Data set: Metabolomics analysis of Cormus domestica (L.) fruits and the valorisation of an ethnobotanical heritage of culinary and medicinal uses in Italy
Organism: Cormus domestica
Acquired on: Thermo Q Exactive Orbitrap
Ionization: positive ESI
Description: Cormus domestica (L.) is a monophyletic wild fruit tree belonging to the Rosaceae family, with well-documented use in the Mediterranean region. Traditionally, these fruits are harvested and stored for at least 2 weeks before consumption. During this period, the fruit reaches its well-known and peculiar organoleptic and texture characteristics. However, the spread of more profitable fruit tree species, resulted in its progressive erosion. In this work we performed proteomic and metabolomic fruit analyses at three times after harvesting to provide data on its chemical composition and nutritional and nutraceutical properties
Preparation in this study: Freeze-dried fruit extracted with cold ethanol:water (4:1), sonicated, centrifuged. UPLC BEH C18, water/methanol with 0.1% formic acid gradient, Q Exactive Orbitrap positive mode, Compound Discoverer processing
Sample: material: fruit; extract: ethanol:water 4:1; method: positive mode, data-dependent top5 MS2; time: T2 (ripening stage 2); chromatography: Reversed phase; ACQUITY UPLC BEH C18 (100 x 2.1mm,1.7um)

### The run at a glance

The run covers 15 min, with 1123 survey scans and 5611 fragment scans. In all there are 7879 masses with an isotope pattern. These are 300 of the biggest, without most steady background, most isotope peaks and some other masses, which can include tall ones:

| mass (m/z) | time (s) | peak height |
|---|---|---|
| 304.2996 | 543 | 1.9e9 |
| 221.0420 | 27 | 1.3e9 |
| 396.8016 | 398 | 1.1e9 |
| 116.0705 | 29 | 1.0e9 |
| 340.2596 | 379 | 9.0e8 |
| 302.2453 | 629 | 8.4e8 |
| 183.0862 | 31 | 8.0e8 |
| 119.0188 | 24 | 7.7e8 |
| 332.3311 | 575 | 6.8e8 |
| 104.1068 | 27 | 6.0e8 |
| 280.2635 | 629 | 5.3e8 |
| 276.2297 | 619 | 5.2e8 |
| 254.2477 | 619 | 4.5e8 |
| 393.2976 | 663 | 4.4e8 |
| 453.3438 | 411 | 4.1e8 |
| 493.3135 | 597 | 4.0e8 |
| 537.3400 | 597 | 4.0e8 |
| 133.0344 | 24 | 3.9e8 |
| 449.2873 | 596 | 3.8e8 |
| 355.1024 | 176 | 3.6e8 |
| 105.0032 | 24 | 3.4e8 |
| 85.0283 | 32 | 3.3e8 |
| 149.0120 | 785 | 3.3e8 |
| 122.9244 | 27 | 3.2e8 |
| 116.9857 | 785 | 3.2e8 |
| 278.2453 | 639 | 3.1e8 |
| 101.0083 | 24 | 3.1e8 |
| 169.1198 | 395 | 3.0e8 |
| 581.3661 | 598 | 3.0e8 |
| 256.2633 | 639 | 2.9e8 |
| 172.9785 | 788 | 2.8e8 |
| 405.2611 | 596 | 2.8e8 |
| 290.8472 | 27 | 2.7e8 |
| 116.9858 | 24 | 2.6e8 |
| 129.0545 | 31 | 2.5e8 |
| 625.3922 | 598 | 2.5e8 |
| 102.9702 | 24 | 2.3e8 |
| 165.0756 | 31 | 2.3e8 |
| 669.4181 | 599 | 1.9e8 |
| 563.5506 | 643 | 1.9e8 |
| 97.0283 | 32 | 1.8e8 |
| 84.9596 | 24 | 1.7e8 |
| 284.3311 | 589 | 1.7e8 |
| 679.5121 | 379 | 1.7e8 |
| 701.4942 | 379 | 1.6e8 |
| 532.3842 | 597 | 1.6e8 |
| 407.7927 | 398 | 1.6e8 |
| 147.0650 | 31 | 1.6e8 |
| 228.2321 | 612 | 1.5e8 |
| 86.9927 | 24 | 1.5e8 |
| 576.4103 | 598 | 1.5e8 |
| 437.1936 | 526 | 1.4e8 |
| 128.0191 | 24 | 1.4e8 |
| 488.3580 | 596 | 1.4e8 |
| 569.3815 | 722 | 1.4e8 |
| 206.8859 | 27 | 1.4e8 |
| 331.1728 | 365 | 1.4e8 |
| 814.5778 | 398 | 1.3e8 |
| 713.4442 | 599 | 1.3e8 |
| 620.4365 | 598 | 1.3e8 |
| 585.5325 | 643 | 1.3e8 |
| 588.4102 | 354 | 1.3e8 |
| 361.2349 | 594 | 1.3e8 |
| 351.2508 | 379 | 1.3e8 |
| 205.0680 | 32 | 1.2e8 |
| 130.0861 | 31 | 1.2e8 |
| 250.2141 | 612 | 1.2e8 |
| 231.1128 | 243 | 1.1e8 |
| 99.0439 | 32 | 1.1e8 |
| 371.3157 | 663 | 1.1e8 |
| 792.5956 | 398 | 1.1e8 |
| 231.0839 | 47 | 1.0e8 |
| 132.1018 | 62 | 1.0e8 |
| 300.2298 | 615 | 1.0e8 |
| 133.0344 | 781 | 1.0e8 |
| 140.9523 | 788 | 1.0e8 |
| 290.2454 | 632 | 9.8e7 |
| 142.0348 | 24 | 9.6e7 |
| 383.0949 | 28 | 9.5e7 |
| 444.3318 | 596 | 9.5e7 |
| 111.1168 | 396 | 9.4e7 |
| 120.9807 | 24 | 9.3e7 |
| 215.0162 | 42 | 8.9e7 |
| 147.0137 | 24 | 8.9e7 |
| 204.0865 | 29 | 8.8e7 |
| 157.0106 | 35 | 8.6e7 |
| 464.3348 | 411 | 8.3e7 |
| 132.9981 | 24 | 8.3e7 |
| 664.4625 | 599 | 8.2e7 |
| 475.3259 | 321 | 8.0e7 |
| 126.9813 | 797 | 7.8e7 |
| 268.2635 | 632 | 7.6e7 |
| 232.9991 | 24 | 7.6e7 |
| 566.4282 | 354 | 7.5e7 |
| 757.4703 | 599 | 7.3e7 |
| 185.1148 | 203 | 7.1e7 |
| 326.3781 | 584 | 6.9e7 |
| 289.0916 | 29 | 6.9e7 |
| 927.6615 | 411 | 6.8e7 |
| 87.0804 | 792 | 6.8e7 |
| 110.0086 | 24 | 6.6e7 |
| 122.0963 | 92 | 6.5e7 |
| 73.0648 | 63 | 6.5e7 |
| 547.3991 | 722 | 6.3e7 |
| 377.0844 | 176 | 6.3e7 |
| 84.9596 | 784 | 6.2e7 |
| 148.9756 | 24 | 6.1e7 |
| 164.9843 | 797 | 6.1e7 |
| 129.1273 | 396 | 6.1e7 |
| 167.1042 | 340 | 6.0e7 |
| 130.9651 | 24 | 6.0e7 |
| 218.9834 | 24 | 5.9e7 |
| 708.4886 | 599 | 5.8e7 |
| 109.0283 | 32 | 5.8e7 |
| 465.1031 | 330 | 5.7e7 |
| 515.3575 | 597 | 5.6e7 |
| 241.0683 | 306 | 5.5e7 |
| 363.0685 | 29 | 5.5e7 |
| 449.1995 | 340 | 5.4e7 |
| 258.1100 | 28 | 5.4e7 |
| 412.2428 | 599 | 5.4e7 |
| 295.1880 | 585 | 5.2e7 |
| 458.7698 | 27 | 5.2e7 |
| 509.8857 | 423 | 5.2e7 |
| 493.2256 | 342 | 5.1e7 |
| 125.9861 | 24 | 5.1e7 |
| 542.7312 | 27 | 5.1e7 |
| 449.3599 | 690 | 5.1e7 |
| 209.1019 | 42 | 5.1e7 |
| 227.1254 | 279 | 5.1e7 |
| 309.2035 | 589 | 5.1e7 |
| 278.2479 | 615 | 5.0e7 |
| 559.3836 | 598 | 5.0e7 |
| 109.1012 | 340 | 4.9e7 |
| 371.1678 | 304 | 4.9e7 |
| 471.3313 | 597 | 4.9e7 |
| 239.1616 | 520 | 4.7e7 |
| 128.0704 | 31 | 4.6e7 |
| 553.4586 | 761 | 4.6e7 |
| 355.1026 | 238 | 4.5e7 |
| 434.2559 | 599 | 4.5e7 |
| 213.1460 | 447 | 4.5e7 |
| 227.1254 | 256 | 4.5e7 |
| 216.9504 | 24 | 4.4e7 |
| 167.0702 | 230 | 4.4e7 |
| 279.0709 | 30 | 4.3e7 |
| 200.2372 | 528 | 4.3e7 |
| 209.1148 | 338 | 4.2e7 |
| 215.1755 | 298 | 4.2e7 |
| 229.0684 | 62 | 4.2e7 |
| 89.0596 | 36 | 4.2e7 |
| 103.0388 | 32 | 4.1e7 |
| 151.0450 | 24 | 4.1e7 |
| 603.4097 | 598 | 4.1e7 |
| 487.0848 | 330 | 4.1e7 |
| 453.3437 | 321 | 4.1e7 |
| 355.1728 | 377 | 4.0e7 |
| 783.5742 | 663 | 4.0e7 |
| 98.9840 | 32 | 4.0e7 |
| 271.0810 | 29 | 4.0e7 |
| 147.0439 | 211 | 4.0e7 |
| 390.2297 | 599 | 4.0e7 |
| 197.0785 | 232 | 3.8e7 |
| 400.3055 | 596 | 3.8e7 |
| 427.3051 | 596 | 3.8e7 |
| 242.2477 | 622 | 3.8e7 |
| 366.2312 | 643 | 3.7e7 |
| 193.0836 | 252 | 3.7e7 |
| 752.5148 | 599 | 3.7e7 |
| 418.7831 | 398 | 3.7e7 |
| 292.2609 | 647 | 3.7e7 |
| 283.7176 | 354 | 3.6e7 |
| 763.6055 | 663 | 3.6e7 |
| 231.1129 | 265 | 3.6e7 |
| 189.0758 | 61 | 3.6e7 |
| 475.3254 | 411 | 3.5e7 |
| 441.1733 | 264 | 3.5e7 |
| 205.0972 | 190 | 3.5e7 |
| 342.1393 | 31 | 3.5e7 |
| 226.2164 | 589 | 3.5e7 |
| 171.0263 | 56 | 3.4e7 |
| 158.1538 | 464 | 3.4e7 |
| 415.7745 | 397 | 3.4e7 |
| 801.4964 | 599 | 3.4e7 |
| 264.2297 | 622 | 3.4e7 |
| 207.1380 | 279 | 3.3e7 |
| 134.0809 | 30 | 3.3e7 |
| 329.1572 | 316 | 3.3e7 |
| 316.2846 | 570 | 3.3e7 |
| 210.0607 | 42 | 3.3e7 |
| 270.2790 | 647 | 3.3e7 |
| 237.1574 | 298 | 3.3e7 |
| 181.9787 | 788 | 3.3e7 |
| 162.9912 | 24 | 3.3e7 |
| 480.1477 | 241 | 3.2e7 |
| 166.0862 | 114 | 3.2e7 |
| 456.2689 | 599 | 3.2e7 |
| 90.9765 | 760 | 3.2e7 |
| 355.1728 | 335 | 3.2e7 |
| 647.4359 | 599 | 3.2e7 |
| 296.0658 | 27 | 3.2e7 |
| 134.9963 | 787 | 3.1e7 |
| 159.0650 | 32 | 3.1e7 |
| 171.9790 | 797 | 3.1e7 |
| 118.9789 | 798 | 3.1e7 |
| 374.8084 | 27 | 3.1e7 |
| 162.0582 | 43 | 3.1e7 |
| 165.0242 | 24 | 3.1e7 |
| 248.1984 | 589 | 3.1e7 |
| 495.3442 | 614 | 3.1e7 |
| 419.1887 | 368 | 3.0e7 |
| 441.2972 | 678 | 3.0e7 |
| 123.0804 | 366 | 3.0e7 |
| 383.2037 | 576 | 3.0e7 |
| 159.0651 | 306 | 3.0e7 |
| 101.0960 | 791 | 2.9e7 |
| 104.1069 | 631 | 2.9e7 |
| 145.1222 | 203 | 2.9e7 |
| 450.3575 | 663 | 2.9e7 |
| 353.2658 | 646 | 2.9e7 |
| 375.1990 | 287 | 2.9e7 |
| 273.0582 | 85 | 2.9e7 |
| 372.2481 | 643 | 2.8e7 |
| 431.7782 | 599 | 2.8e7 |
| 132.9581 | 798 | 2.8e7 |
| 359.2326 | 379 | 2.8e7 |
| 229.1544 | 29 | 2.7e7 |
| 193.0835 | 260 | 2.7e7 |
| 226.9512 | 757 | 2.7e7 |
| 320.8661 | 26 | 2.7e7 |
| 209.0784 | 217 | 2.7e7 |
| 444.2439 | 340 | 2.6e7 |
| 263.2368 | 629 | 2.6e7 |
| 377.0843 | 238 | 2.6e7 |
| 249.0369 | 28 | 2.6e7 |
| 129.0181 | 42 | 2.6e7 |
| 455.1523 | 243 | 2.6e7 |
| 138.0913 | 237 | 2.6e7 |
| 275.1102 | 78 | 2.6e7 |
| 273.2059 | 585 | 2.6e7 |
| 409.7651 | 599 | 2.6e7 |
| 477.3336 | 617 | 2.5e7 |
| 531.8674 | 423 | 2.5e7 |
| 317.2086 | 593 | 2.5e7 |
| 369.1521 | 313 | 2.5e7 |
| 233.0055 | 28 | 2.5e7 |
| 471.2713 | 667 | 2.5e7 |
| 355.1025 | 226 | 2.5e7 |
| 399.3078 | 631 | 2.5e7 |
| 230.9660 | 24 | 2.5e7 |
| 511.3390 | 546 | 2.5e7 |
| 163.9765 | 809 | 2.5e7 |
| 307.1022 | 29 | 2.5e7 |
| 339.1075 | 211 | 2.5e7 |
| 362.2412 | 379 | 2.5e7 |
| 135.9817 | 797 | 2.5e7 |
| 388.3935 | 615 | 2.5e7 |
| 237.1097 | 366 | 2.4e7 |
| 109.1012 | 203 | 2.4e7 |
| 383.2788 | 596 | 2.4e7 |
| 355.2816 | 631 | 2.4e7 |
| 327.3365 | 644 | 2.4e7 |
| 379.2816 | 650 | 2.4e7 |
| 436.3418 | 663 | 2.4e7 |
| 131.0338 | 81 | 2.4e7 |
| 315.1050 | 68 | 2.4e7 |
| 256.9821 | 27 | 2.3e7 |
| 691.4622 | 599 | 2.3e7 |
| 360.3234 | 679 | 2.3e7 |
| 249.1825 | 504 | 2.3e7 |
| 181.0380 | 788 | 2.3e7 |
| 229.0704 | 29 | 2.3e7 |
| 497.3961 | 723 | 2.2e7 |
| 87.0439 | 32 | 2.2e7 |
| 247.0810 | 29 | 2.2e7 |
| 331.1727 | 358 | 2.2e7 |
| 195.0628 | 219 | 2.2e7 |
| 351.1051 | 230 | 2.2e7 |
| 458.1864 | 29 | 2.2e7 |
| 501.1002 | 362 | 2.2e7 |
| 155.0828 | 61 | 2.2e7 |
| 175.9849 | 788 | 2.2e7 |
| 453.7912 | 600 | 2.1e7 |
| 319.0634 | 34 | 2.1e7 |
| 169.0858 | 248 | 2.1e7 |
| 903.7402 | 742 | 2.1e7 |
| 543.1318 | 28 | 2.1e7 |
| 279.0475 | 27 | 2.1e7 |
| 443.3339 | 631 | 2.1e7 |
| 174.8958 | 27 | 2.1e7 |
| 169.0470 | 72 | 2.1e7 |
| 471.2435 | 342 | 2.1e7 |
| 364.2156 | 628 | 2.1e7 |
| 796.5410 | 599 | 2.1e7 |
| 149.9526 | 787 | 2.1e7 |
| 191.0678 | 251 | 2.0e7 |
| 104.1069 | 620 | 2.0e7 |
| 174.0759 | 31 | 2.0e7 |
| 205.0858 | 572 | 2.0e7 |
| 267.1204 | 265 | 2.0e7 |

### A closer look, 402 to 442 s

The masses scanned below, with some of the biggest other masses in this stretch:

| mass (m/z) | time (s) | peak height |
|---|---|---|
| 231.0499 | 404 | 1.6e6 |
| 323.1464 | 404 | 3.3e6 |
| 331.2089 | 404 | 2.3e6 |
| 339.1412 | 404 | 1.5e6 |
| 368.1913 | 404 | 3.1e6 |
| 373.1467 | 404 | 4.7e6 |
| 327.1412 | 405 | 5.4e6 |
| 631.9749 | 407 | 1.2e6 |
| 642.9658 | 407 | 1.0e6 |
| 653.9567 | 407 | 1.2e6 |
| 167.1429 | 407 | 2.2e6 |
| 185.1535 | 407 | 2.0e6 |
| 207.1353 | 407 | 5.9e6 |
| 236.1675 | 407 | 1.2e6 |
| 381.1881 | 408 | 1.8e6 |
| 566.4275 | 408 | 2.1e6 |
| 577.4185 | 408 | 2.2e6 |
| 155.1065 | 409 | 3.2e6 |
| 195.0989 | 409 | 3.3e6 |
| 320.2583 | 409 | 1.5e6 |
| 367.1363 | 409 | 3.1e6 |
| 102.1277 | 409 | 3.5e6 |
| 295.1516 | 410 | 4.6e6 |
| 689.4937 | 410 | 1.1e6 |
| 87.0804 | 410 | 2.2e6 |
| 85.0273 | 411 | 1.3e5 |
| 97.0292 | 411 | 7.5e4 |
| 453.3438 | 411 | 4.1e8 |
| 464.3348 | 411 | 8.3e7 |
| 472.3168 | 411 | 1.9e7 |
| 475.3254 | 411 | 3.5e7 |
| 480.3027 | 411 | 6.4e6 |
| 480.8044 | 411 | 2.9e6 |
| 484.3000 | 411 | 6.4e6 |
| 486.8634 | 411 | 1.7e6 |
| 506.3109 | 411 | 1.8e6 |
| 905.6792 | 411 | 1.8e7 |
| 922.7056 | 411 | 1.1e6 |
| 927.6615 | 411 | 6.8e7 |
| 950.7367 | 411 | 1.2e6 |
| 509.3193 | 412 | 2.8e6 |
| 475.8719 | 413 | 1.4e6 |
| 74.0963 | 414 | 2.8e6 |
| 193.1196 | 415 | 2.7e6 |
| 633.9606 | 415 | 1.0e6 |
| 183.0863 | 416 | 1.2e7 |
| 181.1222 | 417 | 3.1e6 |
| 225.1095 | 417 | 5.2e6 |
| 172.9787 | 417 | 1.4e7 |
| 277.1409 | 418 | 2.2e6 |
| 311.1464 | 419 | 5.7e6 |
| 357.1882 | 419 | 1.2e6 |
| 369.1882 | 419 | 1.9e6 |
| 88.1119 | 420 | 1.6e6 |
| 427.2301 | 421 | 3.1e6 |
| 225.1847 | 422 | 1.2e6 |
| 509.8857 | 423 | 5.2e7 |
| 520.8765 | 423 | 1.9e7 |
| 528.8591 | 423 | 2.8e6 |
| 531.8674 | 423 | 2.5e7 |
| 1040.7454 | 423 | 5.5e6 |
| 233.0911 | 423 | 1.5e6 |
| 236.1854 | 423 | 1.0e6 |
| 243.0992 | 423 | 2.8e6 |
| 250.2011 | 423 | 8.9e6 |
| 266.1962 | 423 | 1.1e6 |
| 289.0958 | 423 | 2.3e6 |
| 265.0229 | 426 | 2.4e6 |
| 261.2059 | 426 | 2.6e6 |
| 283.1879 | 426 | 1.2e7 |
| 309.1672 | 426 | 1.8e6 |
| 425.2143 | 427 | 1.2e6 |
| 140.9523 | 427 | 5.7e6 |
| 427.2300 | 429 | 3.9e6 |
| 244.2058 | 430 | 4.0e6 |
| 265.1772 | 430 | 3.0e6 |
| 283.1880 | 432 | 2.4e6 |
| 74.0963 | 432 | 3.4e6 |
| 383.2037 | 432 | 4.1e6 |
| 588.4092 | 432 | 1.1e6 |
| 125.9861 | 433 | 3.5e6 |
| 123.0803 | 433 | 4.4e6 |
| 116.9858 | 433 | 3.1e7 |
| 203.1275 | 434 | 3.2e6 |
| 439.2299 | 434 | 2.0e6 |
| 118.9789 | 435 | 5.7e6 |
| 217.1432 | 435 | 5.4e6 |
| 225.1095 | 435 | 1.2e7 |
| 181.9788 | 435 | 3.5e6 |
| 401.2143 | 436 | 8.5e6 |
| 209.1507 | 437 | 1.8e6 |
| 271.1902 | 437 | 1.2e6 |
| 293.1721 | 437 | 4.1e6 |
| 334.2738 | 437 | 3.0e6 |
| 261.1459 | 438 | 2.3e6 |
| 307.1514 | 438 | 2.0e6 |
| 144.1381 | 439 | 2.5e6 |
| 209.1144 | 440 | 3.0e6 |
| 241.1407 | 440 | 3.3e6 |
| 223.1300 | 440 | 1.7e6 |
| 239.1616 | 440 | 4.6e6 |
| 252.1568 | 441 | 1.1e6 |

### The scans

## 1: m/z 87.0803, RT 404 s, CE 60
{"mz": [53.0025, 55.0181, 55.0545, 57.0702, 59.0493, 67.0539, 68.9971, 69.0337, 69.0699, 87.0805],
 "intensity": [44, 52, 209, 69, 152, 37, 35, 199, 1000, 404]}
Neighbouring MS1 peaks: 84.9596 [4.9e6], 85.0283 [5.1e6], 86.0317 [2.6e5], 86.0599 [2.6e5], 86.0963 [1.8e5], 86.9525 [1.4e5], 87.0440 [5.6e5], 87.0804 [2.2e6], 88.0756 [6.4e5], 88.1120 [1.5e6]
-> Likely formula C5H10O ([M+H]+, ion C5H11O+).
Possible structures for C5H10O [M+H]+ (probability):
25% Cyclopentanol, OC1CCCC1
5% 2-Methyltetrahydrofuran, CC1CCCO1
4% Isoprenol, C=C(C)CCO
3% Tetrahydropyran, C1CCOCC1
63% something else
Peak formulas, by exact mass:
87.0805: C5H11O+ (precursor)
69.0699: C5H9+ (loss of H2O)
59.0493: C3H7O+ (loss of C2H4)
57.0702: C4H9+ (loss of CH2O)
55.0545: C4H7+ (loss of CH4O)

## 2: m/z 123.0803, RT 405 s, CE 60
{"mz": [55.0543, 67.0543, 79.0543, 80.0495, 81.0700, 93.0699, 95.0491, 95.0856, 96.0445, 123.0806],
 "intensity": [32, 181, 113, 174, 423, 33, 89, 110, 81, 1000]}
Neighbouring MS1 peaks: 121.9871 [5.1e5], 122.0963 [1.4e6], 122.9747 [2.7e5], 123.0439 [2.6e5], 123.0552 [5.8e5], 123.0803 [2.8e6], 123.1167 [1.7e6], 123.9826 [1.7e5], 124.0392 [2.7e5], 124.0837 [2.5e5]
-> Likely formula C8H10O ([M+H]+, ion C8H11O+).
Possible structures for C8H10O [M+H]+ (probability):
13% 4-Ethylphenol, CCc1ccc(O)cc1
7% 1-Phenylethanol, CC(O)c1ccccc1
4% 2-Ethylphenol, CCc1ccccc1O
3% 2-Methylbenzyl alcohol, Cc1ccccc1CO
73% something else
Peak formulas, by exact mass:
123.0806: C8H11O+ (precursor)
95.0856: C7H11+ (loss of CO)
95.0491: C6H7O+ (loss of C2H4)
93.0699: C7H9+ (loss of CH2O)
81.0700: C6H9+ (loss of C2H2O)
79.0543: C6H7+ (loss of C2H4O)
67.0543: C5H7+ (loss of C3H4O)
55.0543: C4H7+ (loss of C4H4O)

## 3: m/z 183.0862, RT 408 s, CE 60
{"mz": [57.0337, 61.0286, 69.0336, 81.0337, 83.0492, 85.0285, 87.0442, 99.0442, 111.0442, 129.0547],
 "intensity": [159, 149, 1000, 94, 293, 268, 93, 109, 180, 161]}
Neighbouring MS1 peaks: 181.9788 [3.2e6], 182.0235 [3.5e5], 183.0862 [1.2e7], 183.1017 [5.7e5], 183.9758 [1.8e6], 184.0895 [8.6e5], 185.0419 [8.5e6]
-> Level 3: C6H14O6 | [M+H]+ | Mannitol or isomer | OCC(O)C(O)C(O)C(O)CO. Compound class: Organic oxygen compounds > Organooxygen compounds.
Peak formulas, by exact mass:
129.0547: C6H9O3+ (loss of 3 H2O)
111.0442: C6H7O2+
99.0442: C5H7O2+
87.0442: C4H7O2+
85.0285: C4H5O2+
83.0492: C5H7O+
81.0337: C5H5O+
69.0336: C4H5O+
61.0286: C2H5O2+ (loss of C4H10O4)
57.0337: C3H5O+

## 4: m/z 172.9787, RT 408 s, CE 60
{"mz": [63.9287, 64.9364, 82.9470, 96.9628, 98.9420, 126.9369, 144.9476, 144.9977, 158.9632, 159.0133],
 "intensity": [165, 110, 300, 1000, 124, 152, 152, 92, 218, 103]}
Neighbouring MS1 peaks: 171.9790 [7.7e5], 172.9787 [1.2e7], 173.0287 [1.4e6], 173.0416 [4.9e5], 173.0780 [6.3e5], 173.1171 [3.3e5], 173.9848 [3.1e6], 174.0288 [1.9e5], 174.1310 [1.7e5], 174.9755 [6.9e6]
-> Likely inorganic or metal-containing ion.

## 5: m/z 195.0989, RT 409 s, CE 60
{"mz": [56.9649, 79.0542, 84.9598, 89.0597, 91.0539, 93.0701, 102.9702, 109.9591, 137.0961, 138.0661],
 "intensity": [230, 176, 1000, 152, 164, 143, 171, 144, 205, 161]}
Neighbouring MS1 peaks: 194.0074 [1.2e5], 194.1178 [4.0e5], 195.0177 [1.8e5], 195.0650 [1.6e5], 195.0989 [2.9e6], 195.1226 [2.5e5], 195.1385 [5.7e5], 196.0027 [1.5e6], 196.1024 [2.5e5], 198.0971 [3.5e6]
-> Ion formula probably C9H16NaO3+. This spectrum alone may not be enough to confirm it. Much of the strong signal is not assigned to this ion.

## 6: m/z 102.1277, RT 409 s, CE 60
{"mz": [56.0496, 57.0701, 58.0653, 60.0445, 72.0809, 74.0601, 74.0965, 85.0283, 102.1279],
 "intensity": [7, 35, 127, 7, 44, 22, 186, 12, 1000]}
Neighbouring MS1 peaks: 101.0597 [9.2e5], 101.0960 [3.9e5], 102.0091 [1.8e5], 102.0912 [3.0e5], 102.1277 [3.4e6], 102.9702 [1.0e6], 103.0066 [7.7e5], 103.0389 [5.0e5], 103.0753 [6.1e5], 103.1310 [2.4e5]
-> Composition C6H16N+; not identified further. Class: Organonitrogen compounds.
Peak formulas, by exact mass:
102.1279: C6H16N+ (precursor)
74.0965: C4H12N+ (loss of C2H4)
72.0809: C4H10N+ (loss of C2H6)
58.0653: C3H8N+ (loss of C3H8)
57.0701: C4H9+ (loss of C2H7N)

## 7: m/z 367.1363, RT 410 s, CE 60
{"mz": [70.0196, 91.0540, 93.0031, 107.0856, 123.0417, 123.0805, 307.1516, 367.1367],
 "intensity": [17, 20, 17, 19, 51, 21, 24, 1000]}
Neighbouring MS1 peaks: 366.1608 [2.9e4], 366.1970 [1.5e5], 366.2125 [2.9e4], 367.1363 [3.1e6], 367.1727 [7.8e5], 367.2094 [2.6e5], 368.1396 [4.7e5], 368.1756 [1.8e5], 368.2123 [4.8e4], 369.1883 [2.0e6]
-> Ion formula probably C16H24NaO8+.
Possible structures for C16H24O8 [M+Na]+ (probability):
9% CC(CCc1ccc(O)c(O)c1)OC1OC(CO)C(O)C(O)C1O
6% CC=C(C)C(=O)OC1OC(CO)C(O)C(O)C1OC(=O)C(C)=CC
85% something else
Peak formulas, by exact mass:
367.1367: C16H24NaO8+ (precursor)
123.0805: C8H11O+
123.0417: C5H8NaO2+
107.0856: C8H11+
91.0540: C7H7+

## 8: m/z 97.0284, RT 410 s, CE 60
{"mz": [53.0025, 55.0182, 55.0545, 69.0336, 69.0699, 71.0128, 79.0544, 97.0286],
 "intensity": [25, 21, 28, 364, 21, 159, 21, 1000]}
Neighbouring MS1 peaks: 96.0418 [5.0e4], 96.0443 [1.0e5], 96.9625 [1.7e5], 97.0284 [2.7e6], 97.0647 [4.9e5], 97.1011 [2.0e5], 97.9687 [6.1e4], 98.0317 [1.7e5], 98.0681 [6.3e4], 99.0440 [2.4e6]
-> Composition C5H5O2+; not identified further.
Peak formulas, by exact mass:
97.0286: C5H5O2+ (precursor)
71.0128: C3H3O2+ (loss of C2H2)
69.0336: C4H5O+ (loss of CO)
55.0182: C3H3O+ (loss of C2H2O)
53.0025: C3HO+ (loss of C2H4O)

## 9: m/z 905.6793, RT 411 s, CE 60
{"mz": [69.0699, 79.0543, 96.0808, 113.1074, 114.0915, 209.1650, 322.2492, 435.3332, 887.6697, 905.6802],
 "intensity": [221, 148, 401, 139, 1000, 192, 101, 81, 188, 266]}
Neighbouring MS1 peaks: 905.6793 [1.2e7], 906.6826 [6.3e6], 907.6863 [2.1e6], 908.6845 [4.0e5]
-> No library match. Formula: undetermined. Mass differences fit H2O to 887.6697. By mass alone: 114.0915 C6H12NO+, 113.1074 C6H13N2+, 96.0808 C6H10N+, 79.0543 C6H7+, 69.0699 C5H9+.

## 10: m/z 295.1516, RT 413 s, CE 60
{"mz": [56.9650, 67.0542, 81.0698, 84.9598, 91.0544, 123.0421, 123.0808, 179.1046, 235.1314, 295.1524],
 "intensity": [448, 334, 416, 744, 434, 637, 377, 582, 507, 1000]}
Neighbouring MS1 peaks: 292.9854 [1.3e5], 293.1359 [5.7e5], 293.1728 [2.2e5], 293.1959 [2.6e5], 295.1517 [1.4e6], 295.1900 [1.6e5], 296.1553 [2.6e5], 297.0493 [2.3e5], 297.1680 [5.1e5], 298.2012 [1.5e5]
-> Ion formula probably C14H24NaO5+. This ion alone may not settle the call.
Peak formulas, by exact mass:
295.1524: C14H24NaO5+ (precursor)
235.1314: C12H20NaO3+ (loss of C2H4O2)
179.1046: C9H16NaO2+ (loss of C5H8O3)
123.0808: C8H11O+ (loss of C6H13NaO4)
123.0421: C5H8NaO2+ (loss of C9H16O3)
91.0544: C7H7+
81.0698: C6H9+
67.0542: C5H7+

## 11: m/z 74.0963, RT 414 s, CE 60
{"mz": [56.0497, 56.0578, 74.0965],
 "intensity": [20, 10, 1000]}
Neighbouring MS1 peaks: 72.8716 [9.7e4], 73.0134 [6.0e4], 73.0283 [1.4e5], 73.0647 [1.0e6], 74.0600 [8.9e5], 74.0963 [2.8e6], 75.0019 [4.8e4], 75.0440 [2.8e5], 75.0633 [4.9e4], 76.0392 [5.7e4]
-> Composition C4H12N+; not identified further. A better scan would help confirm this.

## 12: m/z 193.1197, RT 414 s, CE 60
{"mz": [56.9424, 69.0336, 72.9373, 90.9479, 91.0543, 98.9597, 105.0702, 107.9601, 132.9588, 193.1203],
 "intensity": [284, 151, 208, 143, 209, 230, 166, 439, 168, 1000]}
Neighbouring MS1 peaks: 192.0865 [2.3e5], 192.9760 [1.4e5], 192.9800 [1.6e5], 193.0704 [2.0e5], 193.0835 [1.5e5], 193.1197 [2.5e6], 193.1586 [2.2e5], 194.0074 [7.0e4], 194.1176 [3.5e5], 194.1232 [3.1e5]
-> Ion formula probably C10H18NaO2+.

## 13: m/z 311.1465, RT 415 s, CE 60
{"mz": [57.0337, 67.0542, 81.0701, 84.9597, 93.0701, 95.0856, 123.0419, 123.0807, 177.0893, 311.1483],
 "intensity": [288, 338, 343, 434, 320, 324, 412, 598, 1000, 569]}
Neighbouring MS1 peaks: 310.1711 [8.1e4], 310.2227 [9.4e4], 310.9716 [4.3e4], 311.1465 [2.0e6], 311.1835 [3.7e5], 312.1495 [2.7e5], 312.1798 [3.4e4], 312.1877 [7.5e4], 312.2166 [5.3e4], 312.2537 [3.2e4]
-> Ion formula probably C14H24NaO6+.
Peak formulas, by exact mass:
311.1483: C14H24NaO6+ (precursor)
177.0893: C9H14NaO2+ (loss of C5H10O4)
123.0807: C8H11O+ (loss of C6H13NaO5)
123.0419: C5H8NaO2+ (loss of C9H16O4)
95.0856: C7H11+
93.0701: C7H9+
81.0701: C6H9+
67.0542: C5H7+
57.0337: C3H5O+

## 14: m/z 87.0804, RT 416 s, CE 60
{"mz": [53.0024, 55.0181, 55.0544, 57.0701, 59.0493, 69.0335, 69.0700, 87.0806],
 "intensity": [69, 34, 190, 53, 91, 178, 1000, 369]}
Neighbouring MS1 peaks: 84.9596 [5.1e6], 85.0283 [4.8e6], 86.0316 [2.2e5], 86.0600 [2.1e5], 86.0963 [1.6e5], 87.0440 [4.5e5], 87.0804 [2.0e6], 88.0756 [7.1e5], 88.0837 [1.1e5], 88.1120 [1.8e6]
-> Likely formula C5H10O ([M+H]+, ion C5H11O+).
Possible structures for C5H10O [M+H]+ (probability):
25% Cyclopentanol, OC1CCCC1
5% 2-Methyltetrahydrofuran, CC1CCCO1
4% Isoprenol, C=C(C)CCO
3% Tetrahydropyran, C1CCOCC1
63% something else
Peak formulas, by exact mass:
87.0806: C5H11O+ (precursor)
69.0700: C5H9+ (loss of H2O)
59.0493: C3H7O+ (loss of C2H4)
57.0701: C4H9+ (loss of CH2O)
55.0544: C4H7+ (loss of CH4O)

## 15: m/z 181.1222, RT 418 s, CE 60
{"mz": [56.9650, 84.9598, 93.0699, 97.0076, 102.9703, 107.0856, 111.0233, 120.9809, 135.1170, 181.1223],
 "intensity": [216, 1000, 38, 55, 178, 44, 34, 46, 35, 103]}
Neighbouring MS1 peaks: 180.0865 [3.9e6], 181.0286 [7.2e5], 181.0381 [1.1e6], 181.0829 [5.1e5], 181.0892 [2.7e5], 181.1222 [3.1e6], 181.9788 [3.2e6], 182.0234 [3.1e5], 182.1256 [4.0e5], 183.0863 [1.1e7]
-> Ion formula probably C11H17O2+. This spectrum alone may not be enough to confirm it. Much of the strong signal is not assigned to this ion. The spectrum may be mixed.

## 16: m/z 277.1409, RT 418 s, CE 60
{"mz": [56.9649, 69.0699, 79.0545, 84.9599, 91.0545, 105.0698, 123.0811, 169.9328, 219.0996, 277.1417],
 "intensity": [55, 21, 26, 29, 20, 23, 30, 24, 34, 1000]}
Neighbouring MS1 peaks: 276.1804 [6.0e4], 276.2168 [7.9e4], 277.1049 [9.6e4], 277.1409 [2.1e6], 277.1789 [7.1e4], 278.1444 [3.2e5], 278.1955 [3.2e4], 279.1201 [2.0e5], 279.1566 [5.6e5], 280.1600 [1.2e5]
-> Ion formula probably C14H22NaO4+. A better scan would help confirm this.

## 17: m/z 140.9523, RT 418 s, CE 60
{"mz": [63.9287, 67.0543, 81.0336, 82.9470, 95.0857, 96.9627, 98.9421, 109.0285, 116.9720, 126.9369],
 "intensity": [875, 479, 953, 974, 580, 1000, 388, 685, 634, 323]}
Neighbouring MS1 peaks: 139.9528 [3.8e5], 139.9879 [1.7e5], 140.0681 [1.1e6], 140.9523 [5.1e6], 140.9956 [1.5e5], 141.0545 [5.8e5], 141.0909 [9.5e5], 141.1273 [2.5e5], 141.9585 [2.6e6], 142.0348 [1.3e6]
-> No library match. Formula: undetermined. Mass differences fit C2H2O to 98.9421, CO2 to 96.9627.

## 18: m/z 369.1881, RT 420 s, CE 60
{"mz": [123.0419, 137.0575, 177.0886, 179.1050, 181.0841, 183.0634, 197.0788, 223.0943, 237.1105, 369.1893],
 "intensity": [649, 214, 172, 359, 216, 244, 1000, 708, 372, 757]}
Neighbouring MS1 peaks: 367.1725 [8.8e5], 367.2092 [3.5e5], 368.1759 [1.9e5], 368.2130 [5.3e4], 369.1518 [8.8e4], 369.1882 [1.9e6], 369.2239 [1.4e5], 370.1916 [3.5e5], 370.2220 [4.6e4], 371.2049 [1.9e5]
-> Likely formula C17H30O7 ([M+Na]+, ion C17H30NaO7+).
Peak formulas, by exact mass:
369.1893: C17H30NaO7+ (precursor)
237.1105: C11H18NaO4+ (loss of C6H12O3)
223.0943: C10H16NaO4+ (loss of C7H14O3)
197.0788: C8H14NaO4+ (loss of C9H16O3)
183.0634: C7H12NaO4+ (loss of C10H18O3)
181.0841: C8H14NaO3+ (loss of C9H16O4)
179.1050: C9H16NaO2+ (loss of C8H14O5)
177.0886: C9H14NaO2+ (loss of C8H16O5)
137.0575: C6H10NaO2+
123.0419: C5H8NaO2+

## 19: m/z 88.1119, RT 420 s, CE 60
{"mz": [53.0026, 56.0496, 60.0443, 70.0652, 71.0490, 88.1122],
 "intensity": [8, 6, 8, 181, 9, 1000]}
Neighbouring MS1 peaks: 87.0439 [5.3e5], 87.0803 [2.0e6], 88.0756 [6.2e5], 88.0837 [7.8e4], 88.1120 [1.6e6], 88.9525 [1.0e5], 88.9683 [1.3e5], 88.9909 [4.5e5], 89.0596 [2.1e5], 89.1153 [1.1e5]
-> Composition C5H14N+; not identified further.

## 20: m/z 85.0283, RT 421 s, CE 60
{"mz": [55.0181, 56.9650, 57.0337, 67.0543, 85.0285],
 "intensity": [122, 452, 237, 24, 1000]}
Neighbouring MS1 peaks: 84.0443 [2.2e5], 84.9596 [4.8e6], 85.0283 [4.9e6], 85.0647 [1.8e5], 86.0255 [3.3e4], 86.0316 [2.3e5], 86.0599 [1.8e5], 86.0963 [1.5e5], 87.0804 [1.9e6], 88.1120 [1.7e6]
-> Composition C4H5O2+; not identified further. The spectrum may be mixed.

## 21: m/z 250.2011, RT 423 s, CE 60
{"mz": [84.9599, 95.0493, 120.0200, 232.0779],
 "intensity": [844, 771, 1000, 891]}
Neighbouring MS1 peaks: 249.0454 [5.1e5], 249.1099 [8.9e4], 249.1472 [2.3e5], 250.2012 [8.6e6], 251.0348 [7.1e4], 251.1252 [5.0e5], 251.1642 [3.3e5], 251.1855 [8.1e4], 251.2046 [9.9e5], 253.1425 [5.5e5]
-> Ion formula probably C12H28NO4+. A better scan would help confirm this.

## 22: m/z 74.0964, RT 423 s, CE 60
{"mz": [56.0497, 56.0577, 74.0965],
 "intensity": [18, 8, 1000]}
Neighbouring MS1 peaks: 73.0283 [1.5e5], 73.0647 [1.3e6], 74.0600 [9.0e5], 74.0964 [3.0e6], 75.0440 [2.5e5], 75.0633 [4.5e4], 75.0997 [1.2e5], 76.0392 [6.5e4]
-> Composition C4H12N+; not identified further. A better scan would help confirm this.

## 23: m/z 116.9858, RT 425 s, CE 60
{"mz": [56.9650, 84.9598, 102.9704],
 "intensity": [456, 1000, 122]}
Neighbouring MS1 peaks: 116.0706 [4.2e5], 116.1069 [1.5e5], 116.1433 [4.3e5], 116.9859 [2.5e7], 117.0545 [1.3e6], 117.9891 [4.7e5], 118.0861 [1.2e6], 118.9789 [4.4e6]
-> Likely inorganic or metal-containing ion.

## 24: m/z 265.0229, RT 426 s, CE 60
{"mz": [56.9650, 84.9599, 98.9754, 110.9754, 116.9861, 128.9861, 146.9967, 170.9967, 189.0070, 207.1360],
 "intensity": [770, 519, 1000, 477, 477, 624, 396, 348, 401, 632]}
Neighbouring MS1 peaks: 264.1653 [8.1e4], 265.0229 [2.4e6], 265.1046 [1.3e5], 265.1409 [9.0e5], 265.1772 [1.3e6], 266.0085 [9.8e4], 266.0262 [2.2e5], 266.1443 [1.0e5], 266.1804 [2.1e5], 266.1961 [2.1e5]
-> Probably not a sample metabolite as such: calcium adduct ion, CaC7H13O8+. The spectrum may be mixed.

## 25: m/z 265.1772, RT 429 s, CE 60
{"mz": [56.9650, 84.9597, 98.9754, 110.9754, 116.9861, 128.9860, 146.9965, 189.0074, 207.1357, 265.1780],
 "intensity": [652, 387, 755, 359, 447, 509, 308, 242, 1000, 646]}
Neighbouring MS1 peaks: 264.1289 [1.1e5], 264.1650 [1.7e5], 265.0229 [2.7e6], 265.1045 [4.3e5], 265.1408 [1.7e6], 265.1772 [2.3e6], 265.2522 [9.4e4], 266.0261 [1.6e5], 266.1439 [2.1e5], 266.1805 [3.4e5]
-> Ion formula probably C14H26NaO3+. This ion alone may not settle the call. Much of the strong signal is not assigned to this ion. The spectrum may be mixed.

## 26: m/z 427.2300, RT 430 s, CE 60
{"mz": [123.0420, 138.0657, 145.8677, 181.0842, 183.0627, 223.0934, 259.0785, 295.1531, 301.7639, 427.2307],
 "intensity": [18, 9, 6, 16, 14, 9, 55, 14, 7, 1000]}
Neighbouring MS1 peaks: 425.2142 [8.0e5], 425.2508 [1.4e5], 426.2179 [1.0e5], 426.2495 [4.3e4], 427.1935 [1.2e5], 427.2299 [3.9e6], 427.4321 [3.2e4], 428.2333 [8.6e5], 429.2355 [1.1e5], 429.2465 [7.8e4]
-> Likely formula C20H36O8 ([M+Na]+, ion C20H36NaO8+).
Peak formulas, by exact mass:
427.2307: C20H36NaO8+ (precursor)
259.0785: C9H16NaO7+ (loss of C11H20O)
223.0934: C10H16NaO4+
183.0627: C7H12NaO4+
181.0842: C8H14NaO3+
123.0420: C5H8NaO2+

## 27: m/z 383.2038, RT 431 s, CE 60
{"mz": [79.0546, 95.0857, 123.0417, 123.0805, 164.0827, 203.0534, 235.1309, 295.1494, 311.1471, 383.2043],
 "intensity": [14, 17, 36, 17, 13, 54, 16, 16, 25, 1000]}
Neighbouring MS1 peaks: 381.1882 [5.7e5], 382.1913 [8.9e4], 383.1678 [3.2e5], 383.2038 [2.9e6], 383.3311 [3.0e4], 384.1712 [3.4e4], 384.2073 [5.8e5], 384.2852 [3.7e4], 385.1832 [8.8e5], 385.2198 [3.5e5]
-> Ion formula probably C18H32NaO7+.
Peak formulas, by exact mass:
383.2043: C18H32NaO7+ (precursor)
311.1471: C14H24NaO6+ (loss of C4H8O)
235.1309: C12H20NaO3+ (loss of C6H12O4)
203.0534: C6H12NaO6+ (loss of C12H20O)
164.0827: C10H12O2+•
123.0805: C8H11O+
123.0417: C5H8NaO2+
95.0857: C7H11+
79.0546: C6H7+

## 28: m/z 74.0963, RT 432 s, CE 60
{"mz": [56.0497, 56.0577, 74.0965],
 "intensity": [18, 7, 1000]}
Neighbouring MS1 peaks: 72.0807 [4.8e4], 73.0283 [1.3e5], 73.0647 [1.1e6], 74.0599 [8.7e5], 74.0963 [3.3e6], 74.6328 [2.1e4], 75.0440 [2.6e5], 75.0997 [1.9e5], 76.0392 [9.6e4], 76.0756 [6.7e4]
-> Composition C4H12N+; not identified further. A better scan would help confirm this.

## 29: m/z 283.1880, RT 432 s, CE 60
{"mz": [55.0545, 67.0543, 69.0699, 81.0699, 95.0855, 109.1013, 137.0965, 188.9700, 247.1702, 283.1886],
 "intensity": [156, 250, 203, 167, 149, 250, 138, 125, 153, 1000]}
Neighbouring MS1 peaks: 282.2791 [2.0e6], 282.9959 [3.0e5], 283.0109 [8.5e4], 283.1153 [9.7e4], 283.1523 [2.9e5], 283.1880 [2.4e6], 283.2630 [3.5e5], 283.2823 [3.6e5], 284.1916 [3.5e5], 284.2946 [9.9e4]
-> Likely formula C14H28O4 ([M+Na]+, ion C14H28NaO4+).
Peak formulas, by exact mass:
283.1886: C14H28NaO4+ (precursor)
137.0965: C9H13O+
109.1013: C8H13+
95.0855: C7H11+
81.0699: C6H9+
69.0699: C5H9+
67.0543: C5H7+
55.0545: C4H7+

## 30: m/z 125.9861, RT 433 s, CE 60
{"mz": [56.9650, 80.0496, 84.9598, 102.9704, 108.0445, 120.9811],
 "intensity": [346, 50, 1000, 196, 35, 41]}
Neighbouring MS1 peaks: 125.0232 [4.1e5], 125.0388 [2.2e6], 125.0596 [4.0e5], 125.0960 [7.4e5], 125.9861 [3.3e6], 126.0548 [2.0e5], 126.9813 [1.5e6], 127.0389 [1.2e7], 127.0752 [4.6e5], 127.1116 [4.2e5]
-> Probably not a sample metabolite as such: calcium adduct ion, CaC3H4NO2+.

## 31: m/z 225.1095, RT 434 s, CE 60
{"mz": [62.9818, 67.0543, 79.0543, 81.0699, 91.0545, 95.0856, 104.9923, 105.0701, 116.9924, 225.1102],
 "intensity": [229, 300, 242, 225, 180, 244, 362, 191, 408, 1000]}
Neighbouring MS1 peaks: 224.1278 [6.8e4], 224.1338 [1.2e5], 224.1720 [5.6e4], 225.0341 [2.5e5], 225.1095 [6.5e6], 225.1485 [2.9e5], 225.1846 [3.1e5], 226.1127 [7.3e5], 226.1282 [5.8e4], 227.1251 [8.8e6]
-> Ion formula probably C10H18NaO4+.
Possible structures for C10H18O4 [M+Na]+ (probability):
11% Sebacic acid, O=C(O)CCCCCCCCC(=O)O
89% something else
Peak formulas, by exact mass:
225.1102: C10H18NaO4+ (precursor)
105.0701: C8H9+
95.0856: C7H11+ (loss of C3H7NaO4)
91.0545: C7H7+
81.0699: C6H9+ (loss of C4H9NaO4)
79.0543: C6H7+
67.0543: C5H7+ (loss of C5H11NaO4)

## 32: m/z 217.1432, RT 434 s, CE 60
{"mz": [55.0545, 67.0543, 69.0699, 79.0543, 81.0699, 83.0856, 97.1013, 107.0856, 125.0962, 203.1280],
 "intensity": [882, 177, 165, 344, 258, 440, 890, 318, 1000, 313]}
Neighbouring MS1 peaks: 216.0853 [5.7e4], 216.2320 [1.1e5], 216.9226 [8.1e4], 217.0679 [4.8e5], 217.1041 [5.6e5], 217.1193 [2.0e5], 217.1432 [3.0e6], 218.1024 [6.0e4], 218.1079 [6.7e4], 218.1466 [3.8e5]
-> Tentatively the lipid MG 8:0;O (C11H22O5, [M+H-H2O]+).
Peak formulas, by exact mass:
203.1280: C10H19O4+ (loss of CH2)
125.0962: C8H13O+ (loss of C3H8O3)
107.0856: C8H11+
97.1013: C7H13+ (loss of C4H8O4)
83.0856: C6H11+ (loss of C5H10O4)
81.0699: C6H9+ (loss of C5H12O4)
79.0543: C6H7+
69.0699: C5H9+ (loss of C6H12O4)
67.0543: C5H7+ (loss of C6H14O4)
55.0545: C4H7+ (loss of C7H14O4)

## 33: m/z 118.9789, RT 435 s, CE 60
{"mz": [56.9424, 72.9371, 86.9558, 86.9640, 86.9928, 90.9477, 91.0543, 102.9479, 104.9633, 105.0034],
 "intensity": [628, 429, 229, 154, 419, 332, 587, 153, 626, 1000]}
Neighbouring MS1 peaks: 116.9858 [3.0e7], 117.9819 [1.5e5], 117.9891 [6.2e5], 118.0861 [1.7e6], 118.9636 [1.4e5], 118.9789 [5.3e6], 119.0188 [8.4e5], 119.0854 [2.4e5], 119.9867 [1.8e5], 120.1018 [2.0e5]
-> Likely inorganic or metal-containing ion.

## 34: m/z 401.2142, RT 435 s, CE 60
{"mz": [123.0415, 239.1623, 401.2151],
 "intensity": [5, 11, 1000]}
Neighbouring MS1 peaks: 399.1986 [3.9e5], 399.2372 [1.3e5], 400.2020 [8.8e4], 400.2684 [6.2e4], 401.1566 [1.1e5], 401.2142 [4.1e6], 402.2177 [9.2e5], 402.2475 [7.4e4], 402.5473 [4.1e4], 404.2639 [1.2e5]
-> Ion formula probably C18H34NaO8+.
Peak formulas, by exact mass:
401.2151: C18H34NaO8+ (precursor)
239.1623: C12H24NaO3+ (loss of C6H10O5)
123.0415: C5H8NaO2+

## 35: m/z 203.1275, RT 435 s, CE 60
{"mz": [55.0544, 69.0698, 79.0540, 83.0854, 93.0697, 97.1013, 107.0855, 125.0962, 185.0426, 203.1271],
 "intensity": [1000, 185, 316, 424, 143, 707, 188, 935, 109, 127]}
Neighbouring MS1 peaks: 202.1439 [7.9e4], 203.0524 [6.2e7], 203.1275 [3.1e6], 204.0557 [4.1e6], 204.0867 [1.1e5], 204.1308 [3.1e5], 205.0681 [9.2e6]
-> Tentatively COC(=O)CCCCCCCC(=O)O (C10H18O4, [M+H]+). The spectrum may be mixed.
Possible structures for C10H18O4 [M+H]+ (probability):
62% COC(=O)CCCCCCCC(=O)O
9% Sebacic acid, O=C(O)CCCCCCCCC(=O)O
29% something else
Peak formulas, by exact mass:
203.1271: C10H19O4+ (precursor)
125.0962: C8H13O+ (loss of C2H6O3)
107.0855: C8H11+
97.1013: C7H13+ (loss of C3H6O4)
93.0697: C7H9+
83.0854: C6H11+ (loss of C4H8O4)
79.0540: C6H7+
69.0698: C5H9+ (loss of C5H10O4)
55.0544: C4H7+ (loss of C6H12O4)

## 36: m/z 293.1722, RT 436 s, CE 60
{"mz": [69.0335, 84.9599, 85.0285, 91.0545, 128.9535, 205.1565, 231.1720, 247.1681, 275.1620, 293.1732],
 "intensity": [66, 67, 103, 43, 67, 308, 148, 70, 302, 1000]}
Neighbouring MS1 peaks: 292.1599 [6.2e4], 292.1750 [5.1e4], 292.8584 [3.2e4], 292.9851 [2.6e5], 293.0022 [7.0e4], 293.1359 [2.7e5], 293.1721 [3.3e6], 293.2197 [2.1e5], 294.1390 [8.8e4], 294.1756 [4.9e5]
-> Ion formula probably C15H26NaO4+.
Peak formulas, by exact mass:
293.1732: C15H26NaO4+ (precursor)
275.1620: C15H24NaO3+ (loss of H2O)
231.1720: C14H24NaO+ (loss of CH2O3)
205.1565: C12H22NaO+ (loss of C3H4O3)
91.0545: C7H7+
85.0285: C4H5O2+
69.0335: C4H5O+

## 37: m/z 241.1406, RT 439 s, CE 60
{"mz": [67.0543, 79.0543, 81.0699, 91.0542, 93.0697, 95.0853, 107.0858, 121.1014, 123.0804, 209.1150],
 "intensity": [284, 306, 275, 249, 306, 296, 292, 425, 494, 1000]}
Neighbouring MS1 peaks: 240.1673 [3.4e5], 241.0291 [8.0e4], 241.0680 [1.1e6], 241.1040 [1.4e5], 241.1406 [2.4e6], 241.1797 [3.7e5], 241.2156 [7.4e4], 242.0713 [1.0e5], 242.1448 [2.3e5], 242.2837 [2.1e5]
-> Ion formula probably C11H22NaO4+. This ion alone may not settle the call.
Peak formulas, by exact mass:
209.1150: C10H18NaO3+ (loss of CH4O)
123.0804: C8H11O+
121.1014: C9H13+
107.0858: C8H11+
95.0853: C7H11+
93.0697: C7H9+
91.0542: C7H7+
81.0699: C6H9+
79.0543: C6H7+
67.0543: C5H7+

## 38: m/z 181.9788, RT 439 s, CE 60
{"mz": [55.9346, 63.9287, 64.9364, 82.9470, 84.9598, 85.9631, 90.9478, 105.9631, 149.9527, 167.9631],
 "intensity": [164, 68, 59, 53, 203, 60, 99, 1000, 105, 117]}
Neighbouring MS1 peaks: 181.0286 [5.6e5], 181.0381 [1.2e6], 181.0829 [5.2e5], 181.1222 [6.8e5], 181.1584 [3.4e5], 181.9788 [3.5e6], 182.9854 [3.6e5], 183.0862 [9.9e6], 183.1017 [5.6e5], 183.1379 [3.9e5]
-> Likely inorganic or metal-containing ion.

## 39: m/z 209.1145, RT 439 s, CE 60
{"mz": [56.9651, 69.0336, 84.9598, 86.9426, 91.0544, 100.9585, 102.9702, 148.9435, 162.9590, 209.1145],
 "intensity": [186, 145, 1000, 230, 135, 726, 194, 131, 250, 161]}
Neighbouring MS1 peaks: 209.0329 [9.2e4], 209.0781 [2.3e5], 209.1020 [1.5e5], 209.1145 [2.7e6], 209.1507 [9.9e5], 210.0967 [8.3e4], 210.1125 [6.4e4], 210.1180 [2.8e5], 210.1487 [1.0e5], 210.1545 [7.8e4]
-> Ion formula probably C10H18NaO3+. Much of the strong signal is not assigned to this ion.

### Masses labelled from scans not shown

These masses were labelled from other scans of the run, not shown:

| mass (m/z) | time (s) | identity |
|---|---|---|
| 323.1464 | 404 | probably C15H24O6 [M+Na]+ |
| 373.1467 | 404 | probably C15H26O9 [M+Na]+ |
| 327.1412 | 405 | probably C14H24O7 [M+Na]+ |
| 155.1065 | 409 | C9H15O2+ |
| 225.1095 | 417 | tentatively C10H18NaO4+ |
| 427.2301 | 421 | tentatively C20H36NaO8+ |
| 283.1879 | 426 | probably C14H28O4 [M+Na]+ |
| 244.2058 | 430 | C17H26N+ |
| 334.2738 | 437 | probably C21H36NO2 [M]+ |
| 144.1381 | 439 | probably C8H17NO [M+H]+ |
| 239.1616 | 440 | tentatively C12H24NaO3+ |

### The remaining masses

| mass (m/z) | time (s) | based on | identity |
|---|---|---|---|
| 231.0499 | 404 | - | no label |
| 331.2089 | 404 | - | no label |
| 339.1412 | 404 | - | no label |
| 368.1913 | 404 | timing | probably [M+NH4]+ of the molecule that gives 373.1467 (C15H26O9) |
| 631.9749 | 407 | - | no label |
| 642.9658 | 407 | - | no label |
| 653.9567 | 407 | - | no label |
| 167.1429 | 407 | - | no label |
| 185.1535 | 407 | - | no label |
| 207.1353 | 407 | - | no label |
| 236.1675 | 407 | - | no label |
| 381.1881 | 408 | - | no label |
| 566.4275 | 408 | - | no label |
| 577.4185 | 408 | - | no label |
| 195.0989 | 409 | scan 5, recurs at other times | tentatively C9H16NaO3+ (the spectrum may be mixed) (perhaps background, or a peak's tail) |
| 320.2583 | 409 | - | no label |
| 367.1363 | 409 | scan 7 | tentatively C16H24NaO8+ |
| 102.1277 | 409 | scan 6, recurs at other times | C6H16N+ (perhaps background, or a peak's tail) |
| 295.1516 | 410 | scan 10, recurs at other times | tentatively C14H24NaO5+ (perhaps background, or a peak's tail) |
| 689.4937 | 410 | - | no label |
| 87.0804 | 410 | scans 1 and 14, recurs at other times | probably C5H10O [M+H]+ (perhaps background, or a peak's tail) |
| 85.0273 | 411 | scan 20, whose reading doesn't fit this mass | no label |
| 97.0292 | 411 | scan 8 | C5H5O2+ |
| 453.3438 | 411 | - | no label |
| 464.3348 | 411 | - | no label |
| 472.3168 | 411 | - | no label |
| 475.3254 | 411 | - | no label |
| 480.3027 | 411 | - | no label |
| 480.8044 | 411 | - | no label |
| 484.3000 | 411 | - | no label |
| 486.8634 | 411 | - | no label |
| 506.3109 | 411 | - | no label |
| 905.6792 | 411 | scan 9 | no label |
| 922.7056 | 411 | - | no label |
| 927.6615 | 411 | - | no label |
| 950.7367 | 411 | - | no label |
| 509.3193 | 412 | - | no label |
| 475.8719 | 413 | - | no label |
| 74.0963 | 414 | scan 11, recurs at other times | probably C4H12N+ (perhaps background, or a peak's tail) |
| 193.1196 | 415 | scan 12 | tentatively C10H18NaO2+ |
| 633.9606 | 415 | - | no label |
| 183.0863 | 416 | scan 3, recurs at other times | tentatively Mannitol or an isomer, C6H14O6 [M+H]+ (perhaps background, or a peak's tail) |
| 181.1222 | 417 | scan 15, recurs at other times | tentatively C11H17O2+ (the spectrum may be mixed) (perhaps background, or a peak's tail) |
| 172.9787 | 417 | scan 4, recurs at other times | probably an inorganic or metal-containing ion (perhaps background, or a peak's tail) |
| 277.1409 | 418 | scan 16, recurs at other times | tentatively C14H22NaO4+ (perhaps background, or a peak's tail) |
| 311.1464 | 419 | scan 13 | tentatively C14H24NaO6+ |
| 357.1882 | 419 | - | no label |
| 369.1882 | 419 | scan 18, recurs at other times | probably C17H30O7 [M+Na]+ (perhaps background, or a peak's tail) |
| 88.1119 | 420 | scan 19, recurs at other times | probably C5H14N+ (perhaps background, or a peak's tail) |
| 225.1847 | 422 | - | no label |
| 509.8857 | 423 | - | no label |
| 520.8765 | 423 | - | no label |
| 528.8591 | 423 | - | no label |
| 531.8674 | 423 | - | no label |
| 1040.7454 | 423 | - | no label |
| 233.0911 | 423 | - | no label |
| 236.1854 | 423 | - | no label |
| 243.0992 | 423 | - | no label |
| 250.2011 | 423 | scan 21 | tentatively C12H28NO4+ |
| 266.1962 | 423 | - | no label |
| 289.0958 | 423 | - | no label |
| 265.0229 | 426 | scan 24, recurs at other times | probably a calcium adduct ion (perhaps background, or a peak's tail) |
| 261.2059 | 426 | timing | probably [M+H]+ of the molecule that gives 283.1879 (C14H28O4) |
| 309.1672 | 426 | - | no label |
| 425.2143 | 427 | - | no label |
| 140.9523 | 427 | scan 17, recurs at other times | no label (perhaps background, or a peak's tail) |
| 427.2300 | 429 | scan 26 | probably C20H36O8 [M+Na]+ |
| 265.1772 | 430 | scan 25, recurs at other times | tentatively C14H26NaO3+ (the spectrum may be mixed) (perhaps background, or a peak's tail) |
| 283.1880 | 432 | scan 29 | probably C14H28O4 [M+Na]+ |
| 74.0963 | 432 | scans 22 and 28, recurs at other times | probably C4H12N+ (perhaps background, or a peak's tail) |
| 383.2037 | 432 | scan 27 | tentatively C18H32NaO7+ |
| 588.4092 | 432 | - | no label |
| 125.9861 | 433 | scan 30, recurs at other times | probably a calcium adduct ion (perhaps background, or a peak's tail) |
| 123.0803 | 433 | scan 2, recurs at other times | probably C8H10O [M+H]+ (perhaps background, or a peak's tail) |
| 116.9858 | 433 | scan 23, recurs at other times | probably an inorganic or metal-containing ion (perhaps background, or a peak's tail) |
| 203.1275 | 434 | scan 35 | tentatively COC(=O)CCCCCCCC(=O)O, C10H18O4 [M+H]+ (the spectrum may be mixed) |
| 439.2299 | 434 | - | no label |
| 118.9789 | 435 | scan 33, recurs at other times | probably an inorganic or metal-containing ion (perhaps background, or a peak's tail) |
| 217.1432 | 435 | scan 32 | tentatively MG 8:0;O, C11H22O5 [M+H-H2O]+ |
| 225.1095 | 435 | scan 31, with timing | probably [M+Na]+ of the molecule that gives 203.1275 (tentatively COC(=O)CCCCCCCC(=O)O) |
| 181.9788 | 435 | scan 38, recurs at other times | probably an inorganic or metal-containing ion (perhaps background, or a peak's tail) |
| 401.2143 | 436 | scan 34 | tentatively C18H34NaO8+ |
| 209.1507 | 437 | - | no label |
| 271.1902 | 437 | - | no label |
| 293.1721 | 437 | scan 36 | tentatively C15H26NaO4+ |
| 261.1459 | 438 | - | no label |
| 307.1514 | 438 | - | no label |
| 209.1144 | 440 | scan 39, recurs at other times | tentatively C10H18NaO3+ (the spectrum may be mixed) (perhaps background, or a peak's tail) |
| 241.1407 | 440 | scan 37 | tentatively C11H22NaO4+ |
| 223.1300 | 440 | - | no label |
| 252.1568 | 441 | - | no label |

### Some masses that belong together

- At 404 s, 2 masses probably come from one molecule, C15H26O9: 373.1467 [M+Na]+ and 368.1913 [M+NH4]+.
- At 426 s, 2 masses probably come from one molecule, C14H28O4: 283.1879 [M+Na]+ and 261.2059 [M+H]+.
- At 434 s, 2 masses probably come from one molecule, tentatively COC(=O)CCCCCCCC(=O)O (C10H18O4): 203.1275 [M+H]+ and 225.1095 [M+Na]+.